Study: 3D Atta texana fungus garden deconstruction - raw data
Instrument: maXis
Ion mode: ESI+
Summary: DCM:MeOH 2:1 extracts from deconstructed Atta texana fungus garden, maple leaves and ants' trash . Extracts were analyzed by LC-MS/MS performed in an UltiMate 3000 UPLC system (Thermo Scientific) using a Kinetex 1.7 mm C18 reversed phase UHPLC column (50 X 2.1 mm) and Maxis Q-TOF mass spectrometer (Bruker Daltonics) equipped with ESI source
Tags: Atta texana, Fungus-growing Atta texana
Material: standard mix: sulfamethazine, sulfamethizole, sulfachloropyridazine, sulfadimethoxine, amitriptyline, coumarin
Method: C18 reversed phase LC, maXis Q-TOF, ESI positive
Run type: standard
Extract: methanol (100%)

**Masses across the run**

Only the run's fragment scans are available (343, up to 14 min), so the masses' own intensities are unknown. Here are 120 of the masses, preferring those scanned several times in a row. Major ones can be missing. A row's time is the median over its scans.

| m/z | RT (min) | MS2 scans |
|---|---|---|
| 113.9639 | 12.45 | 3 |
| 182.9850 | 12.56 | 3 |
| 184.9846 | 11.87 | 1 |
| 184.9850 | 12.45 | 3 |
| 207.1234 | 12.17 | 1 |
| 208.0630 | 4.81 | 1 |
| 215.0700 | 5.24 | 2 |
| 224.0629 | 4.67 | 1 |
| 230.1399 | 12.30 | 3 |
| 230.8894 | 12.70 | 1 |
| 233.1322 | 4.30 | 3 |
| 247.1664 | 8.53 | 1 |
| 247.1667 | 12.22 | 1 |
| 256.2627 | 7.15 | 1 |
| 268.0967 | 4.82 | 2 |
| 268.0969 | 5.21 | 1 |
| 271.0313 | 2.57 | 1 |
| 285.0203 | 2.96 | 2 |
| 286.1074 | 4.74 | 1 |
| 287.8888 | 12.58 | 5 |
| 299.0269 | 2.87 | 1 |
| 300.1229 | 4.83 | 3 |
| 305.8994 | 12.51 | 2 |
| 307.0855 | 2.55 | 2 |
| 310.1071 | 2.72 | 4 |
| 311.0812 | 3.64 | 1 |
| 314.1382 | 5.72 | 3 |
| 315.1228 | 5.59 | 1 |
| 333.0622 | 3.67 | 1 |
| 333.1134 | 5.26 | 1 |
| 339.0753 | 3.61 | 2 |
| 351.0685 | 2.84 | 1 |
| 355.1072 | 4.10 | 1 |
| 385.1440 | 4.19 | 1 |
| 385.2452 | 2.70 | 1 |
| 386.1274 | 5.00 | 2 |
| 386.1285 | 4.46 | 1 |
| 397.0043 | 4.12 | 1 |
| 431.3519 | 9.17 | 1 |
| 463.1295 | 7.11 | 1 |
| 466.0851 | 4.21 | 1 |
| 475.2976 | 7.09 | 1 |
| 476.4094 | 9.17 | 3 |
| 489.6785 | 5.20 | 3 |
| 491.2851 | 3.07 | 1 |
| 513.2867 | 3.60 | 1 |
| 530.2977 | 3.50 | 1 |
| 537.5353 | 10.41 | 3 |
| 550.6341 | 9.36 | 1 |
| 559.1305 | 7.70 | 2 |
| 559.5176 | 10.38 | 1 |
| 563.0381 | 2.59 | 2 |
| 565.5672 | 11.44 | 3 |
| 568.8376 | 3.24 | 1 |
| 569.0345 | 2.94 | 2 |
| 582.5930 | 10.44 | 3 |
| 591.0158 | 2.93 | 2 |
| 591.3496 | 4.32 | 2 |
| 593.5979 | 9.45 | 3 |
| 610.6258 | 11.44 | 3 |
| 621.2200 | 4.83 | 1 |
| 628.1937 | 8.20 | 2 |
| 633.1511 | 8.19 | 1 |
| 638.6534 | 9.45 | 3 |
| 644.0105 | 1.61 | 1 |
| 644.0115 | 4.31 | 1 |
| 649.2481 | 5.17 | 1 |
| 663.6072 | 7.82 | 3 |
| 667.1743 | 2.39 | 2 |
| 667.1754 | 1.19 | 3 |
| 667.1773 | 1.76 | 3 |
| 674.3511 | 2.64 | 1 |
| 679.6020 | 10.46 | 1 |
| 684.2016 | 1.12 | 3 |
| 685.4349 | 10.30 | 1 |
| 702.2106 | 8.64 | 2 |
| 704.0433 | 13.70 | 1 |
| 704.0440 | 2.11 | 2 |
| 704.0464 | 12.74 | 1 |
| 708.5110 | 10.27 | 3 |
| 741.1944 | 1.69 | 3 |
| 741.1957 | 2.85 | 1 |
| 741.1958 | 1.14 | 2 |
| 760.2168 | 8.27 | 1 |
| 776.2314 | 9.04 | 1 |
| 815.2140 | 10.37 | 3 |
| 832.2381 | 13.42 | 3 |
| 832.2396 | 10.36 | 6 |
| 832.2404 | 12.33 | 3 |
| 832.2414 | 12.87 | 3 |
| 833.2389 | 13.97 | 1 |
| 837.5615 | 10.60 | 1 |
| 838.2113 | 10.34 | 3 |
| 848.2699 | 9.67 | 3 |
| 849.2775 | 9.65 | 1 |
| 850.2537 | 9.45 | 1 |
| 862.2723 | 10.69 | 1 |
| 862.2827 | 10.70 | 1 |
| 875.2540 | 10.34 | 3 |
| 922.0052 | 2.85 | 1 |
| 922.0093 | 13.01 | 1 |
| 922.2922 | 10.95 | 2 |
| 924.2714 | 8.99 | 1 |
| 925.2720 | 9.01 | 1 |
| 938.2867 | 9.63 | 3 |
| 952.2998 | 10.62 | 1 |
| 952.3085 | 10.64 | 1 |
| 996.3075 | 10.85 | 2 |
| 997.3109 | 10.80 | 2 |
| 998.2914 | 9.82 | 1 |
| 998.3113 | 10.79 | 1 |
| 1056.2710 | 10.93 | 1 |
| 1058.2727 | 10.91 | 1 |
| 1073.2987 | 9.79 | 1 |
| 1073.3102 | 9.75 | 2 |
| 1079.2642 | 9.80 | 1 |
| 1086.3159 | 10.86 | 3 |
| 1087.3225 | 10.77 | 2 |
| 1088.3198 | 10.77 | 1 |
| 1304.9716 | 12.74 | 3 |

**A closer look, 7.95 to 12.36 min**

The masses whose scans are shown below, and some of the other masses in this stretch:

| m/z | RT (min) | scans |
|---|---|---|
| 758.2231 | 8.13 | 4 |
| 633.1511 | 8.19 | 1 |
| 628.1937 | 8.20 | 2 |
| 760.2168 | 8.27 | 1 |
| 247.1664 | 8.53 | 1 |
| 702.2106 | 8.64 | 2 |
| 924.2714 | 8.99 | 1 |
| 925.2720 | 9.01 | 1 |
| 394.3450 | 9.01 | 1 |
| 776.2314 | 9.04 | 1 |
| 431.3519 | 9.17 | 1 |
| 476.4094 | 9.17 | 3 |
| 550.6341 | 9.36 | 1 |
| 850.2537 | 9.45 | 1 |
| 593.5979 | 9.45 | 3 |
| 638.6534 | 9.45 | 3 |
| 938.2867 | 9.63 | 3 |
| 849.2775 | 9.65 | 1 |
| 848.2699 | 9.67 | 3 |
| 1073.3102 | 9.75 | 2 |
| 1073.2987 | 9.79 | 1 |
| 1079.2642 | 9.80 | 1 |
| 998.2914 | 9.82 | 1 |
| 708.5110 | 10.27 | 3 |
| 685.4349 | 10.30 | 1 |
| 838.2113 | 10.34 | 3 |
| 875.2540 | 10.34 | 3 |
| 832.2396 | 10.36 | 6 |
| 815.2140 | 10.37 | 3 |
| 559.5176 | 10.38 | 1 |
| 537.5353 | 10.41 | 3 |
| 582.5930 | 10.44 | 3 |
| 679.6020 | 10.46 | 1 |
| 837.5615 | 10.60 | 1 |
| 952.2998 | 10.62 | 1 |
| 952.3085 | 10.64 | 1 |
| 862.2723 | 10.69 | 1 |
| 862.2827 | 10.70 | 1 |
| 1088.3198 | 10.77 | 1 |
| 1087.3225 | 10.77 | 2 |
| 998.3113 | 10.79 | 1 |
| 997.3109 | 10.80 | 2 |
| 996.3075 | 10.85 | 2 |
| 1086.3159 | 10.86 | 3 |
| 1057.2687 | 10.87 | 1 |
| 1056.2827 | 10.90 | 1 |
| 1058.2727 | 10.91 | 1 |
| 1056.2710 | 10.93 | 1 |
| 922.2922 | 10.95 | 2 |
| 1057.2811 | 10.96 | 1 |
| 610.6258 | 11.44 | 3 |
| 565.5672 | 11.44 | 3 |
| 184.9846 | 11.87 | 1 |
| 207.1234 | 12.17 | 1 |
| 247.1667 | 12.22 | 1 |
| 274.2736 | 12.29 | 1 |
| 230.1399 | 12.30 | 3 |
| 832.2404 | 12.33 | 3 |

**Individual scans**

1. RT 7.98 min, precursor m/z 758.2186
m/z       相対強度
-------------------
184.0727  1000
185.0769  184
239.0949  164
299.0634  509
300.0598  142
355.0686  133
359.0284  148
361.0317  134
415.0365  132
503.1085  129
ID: Reads as siloxane background ion. Confidence 0.95.

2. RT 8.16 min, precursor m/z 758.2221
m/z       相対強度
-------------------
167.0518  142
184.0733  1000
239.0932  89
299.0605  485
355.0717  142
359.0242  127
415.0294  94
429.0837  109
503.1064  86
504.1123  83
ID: Reads as siloxane background ion. Confidence 0.95.

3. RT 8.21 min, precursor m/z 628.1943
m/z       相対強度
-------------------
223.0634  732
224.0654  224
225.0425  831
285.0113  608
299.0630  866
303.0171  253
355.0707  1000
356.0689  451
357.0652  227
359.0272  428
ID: Reads as siloxane background ion. Confidence 0.95.

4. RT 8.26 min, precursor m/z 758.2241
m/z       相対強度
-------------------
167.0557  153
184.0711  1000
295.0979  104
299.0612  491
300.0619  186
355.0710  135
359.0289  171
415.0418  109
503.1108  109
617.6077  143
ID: Reads as siloxane background ion. A better scan would help confirm this. Confidence 0.93.

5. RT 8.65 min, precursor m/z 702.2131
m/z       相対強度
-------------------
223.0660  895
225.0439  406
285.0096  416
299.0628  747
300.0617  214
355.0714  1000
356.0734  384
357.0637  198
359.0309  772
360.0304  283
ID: Reads as siloxane background ion. Confidence 0.95.

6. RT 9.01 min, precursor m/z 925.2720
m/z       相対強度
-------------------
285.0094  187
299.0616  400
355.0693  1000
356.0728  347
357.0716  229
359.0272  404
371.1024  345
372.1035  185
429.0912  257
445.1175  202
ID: Reads as siloxane background ion. Confidence 0.95.

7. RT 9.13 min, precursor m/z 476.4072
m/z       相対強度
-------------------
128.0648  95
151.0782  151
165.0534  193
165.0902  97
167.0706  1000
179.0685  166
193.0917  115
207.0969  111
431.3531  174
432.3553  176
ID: Ion formula probably C30H54NO3+. A better scan would help confirm this. Confidence 0.80.
Fragment ions: 431.3531 C28H47O3+ (loss of C2H7N) | 167.0706 C9H11O3+ | 165.0902 C10H13O2+

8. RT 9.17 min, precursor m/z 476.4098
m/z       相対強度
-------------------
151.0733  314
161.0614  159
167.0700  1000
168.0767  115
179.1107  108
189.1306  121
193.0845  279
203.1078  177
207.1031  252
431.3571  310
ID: Ion formula probably C30H54NO3+. A better scan would help confirm this.

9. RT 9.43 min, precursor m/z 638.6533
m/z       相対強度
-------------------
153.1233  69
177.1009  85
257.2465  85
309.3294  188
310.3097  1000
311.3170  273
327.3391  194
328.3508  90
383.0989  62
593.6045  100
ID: Formula: undetermined. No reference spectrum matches.

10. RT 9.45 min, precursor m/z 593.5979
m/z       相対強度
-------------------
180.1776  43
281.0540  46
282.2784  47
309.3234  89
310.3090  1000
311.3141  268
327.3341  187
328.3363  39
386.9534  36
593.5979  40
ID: Ion formula probably C38H77N2O2+. A better scan would help confirm this. Confidence 0.71.
Structure candidates for C38H76N2O2 [M+H]+, most likely first: CCCCCCCCCCCCCCCCCC(=O)NCCNC(=O)CCCCCCCCCCCCCCCCC (30%) | CC(C)CCCCCCCCCCCCCCC(=O)NCCNC(=O)CCCCCCCCCCCCCCC(C)C (6%) | none of these (64%)
Fragment ions: 593.5979 C38H77N2O2+ (precursor) | 310.3090 C20H40NO+ | 282.2784 C18H36NO+

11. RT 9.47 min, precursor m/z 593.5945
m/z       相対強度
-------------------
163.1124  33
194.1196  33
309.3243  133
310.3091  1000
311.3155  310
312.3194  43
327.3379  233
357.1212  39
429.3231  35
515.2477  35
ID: Ion formula probably C38H77N2O2+. A better scan would help confirm this. Confidence 0.57.
Structure candidates for C38H76N2O2 [M+H]+, most likely first: CCCCCCCCCCCCCCCCCC(=O)NCCNC(=O)CCCCCCCCCCCCCCCCC (26%) | CC(C)CCCCCCCCCCCCCCC(=O)NCCNC(=O)CCCCCCCCCCCCCCC(C)C (5%) | none of these (69%)
Fragment ions: 327.3379 C20H43N2O+ | 310.3091 C20H40NO+

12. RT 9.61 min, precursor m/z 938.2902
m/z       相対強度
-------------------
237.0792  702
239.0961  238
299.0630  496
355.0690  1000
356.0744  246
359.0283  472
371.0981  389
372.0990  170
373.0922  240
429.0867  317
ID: Reads as siloxane background ion. Confidence 0.95.

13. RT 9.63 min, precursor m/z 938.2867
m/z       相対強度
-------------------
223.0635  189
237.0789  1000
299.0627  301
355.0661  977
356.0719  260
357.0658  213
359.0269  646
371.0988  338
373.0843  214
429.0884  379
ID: Reads as siloxane background ion. Confidence 0.95.

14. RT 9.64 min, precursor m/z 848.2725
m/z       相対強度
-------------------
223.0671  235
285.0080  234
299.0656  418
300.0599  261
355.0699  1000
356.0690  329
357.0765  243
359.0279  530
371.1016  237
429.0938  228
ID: Reads as siloxane background ion. Confidence 0.95.

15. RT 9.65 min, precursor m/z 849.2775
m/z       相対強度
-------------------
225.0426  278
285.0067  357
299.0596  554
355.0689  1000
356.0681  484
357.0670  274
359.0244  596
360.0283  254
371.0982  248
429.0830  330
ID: Reads as siloxane background ion. Confidence 0.95.

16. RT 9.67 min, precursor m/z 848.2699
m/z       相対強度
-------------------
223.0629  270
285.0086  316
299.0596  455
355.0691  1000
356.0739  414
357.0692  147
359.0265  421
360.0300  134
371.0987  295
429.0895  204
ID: Reads as siloxane background ion. Confidence 0.95.

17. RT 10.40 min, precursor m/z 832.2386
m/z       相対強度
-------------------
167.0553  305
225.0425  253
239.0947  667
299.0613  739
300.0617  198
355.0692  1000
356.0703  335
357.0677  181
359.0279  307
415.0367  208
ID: Reads as siloxane background ion. Confidence 0.95.

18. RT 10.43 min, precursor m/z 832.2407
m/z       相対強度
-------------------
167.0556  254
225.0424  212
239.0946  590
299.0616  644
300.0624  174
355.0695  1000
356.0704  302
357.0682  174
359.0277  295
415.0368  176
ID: Reads as siloxane background ion. Confidence 0.95.

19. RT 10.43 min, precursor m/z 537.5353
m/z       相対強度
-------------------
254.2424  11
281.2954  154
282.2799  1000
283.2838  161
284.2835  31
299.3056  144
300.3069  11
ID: [M+H]+ of C34H68N2O2; a weak lead is N-[2-(hexadecanoylamino)ethyl]hexadecanamide, CCCCCCCCCCCCCCCC(=O)NCCNC(=O)CCCCCCCCCCCCCCC or something close to it. Confidence 0.68. Likely class: Fatty Acyls.
Fragment ions: 299.3056 C18H39N2O+ | 282.2799 C18H36NO+ | 281.2954 C18H37N2+

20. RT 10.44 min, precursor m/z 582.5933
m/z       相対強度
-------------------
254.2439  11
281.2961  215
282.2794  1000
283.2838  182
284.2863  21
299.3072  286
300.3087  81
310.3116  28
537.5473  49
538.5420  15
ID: Likely N-[2-(hexadecanoylamino)ethyl]octadecanamide, CCCCCCCCCCCCCCCCCC(=O)NCCNC(=O)CCCCCCCCCCCCCCC or a close isomer (C36H72N2O2, [M+NH4]+). Confidence 0.70.
Fragment ions: 282.2794 C18H36NO+ | 281.2961 C18H37N2+

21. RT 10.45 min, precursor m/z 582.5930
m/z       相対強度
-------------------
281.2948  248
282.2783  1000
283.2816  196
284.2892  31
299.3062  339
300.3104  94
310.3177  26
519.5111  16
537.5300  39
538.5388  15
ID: Likely formula C36H72N2O2 ([M+NH4]+, ion C36H76N3O2+). Confidence 0.70.
Structure candidates for C36H72N2O2 [M+NH4]+, most likely first: N-[2-(hexadecanoylamino)ethyl]octadecanamide, CCCCCCCCCCCCCCCCCC(=O)NCCNC(=O)CCCCCCCCCCCCCCC (48%) | none of these (52%)
Fragment ions: 299.3062 C18H39N2O+ | 282.2783 C18H36NO+ | 281.2948 C18H37N2+

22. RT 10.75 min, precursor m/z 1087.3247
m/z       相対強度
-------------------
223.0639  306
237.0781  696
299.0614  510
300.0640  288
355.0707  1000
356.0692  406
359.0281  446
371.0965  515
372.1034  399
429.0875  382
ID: Reads as siloxane background ion. Confidence 0.95.

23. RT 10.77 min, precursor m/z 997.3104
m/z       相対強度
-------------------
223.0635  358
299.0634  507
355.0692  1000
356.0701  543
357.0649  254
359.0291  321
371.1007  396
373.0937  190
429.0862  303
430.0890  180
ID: Reads as siloxane background ion. Confidence 0.95.

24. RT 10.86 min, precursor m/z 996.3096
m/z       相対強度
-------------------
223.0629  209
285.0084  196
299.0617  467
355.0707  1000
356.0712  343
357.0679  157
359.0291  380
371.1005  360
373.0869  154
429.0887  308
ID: Reads as siloxane background ion. Confidence 0.95.

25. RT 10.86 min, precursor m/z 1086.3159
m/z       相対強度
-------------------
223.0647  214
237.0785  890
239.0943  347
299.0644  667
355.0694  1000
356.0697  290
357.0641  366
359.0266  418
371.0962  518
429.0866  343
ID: Reads as siloxane background ion. A better scan would help confirm this. Confidence 0.93.

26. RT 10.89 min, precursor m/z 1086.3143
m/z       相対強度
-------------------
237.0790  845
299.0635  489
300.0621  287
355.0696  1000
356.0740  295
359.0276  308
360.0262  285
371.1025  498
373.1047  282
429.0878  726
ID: Reads as siloxane background ion. Confidence 0.95.

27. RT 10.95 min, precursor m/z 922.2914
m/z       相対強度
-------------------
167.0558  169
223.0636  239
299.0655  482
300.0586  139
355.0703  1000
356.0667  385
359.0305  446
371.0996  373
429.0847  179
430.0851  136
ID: Reads as siloxane background ion. Confidence 0.95.

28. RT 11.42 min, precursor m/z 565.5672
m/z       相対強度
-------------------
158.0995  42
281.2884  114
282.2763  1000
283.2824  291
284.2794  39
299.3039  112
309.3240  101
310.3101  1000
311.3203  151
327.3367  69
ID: Ion formula C36H73N2O2+; adduct and structure open. A better scan would help confirm this. Much of the strong signal is not assigned to this ion.

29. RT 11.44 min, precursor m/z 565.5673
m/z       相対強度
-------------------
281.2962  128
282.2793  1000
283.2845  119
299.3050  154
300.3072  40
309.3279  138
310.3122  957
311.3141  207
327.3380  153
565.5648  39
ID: Likely N-[2-(hexadecanoylamino)ethyl]octadecanamide, CCCCCCCCCCCCCCCCCC(=O)NCCNC(=O)CCCCCCCCCCCCCCC or a close isomer (C36H72N2O2, [M+H]+). A better scan would help confirm this. Confidence 0.74.
Fragment ions: 565.5648 C36H73N2O2+ (precursor) | 327.3380 C20H43N2O+ | 299.3050 C18H39N2O+ | 282.2793 C18H36NO+ | 281.2962 C18H37N2+

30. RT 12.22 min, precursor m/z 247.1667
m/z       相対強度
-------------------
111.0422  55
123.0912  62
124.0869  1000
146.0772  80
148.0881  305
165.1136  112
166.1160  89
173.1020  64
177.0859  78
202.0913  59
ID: Ion formula C12H19N6+; adduct and structure open. A better scan would help confirm this. Confidence 0.97.
Fragment ions: 165.1136 C8H13N4+ (loss of C4H6N2) | 124.0869 C6H10N3+ | 123.0912 C7H11N2+

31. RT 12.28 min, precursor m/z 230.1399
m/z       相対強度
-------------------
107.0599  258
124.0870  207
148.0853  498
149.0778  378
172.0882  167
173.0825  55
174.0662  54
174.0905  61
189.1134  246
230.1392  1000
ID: Ion formula C12H16N5+; adduct and structure open. A better scan would help confirm this.

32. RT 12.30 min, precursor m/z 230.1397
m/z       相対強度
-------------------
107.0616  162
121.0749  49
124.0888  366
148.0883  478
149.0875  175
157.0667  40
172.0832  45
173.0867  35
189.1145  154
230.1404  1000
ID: Ion formula C12H16N5+; adduct and structure open. A better scan would help confirm this.

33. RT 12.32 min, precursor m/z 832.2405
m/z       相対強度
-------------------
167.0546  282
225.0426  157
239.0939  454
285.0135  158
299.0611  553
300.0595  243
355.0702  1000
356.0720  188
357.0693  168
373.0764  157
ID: Reads as siloxane background ion. Confidence 0.95.

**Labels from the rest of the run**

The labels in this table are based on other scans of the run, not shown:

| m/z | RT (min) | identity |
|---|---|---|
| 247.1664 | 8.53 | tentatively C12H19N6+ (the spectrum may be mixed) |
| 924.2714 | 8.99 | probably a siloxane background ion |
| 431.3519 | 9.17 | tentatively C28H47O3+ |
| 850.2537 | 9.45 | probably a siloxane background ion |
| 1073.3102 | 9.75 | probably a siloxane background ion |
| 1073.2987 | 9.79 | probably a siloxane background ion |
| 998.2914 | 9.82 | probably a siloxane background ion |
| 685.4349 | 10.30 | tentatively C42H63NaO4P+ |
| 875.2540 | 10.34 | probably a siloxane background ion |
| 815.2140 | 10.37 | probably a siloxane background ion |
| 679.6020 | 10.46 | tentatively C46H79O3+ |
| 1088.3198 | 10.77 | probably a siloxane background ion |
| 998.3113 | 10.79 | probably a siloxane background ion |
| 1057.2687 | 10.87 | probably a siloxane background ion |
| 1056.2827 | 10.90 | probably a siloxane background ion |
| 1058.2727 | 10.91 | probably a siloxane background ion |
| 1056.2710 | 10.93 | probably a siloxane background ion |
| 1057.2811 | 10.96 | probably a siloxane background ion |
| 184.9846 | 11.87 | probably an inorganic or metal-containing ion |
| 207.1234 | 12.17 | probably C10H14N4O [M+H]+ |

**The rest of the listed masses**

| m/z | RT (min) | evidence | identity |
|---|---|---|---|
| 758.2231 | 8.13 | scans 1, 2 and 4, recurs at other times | probably a siloxane background ion (perhaps background, or a peak's tail) |
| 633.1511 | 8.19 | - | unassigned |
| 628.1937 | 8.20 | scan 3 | probably a siloxane background ion |
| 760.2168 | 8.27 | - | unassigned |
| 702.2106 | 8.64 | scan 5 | probably a siloxane background ion |
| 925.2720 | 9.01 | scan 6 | probably a siloxane background ion |
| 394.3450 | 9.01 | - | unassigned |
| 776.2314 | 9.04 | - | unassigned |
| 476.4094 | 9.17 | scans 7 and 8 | tentatively C30H54NO3+ |
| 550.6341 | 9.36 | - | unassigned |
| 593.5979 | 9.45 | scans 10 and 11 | tentatively C38H77N2O2+ |
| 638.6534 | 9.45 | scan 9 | unassigned |
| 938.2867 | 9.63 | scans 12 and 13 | probably a siloxane background ion |
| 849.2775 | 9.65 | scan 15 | probably a siloxane background ion |
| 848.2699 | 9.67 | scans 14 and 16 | probably a siloxane background ion |
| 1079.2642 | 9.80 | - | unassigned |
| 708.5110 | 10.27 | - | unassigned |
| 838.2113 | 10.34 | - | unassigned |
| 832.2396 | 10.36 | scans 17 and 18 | probably a siloxane background ion |
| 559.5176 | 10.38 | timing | probably [M+Na]+ of the molecule that gives 537.5353 (tentatively N-[2-(hexadecanoylamino)ethyl]hexadecanamide or an isomer), usually a lab contaminant |
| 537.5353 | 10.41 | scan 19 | tentatively N-[2-(hexadecanoylamino)ethyl]hexadecanamide or an isomer, C34H68N2O2 [M+H]+, usually a lab contaminant |
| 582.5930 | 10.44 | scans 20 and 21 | likely N-[2-(hexadecanoylamino)ethyl]octadecanamide or an isomer, C36H72N2O2 [M+NH4]+, usually a lab contaminant |
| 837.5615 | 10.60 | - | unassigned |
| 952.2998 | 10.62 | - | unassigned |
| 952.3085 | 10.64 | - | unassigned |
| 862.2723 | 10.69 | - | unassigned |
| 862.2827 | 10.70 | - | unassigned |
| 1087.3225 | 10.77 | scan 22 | probably a siloxane background ion |
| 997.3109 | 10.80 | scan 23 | probably a siloxane background ion |
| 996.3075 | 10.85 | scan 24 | probably a siloxane background ion |
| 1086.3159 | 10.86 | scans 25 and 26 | probably a siloxane background ion |
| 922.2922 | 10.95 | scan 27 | probably a siloxane background ion |
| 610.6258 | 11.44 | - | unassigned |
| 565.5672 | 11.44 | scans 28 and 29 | likely N-[2-(hexadecanoylamino)ethyl]octadecanamide or an isomer, C36H72N2O2 [M+H]+, usually a lab contaminant |
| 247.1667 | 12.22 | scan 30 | probably C12H19N6+ |
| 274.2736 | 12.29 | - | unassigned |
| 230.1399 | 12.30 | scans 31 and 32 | probably C12H16N5+ |
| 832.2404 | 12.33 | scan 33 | probably a siloxane background ion |

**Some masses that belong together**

- At 10.41 min, 2 masses probably come from one molecule, tentatively N-[2-(hexadecanoylamino)ethyl]hexadecanamide or an isomer (C34H68N2O2), usually a lab contaminant: 537.5353 [M+H]+ and 559.5176 [M+Na]+.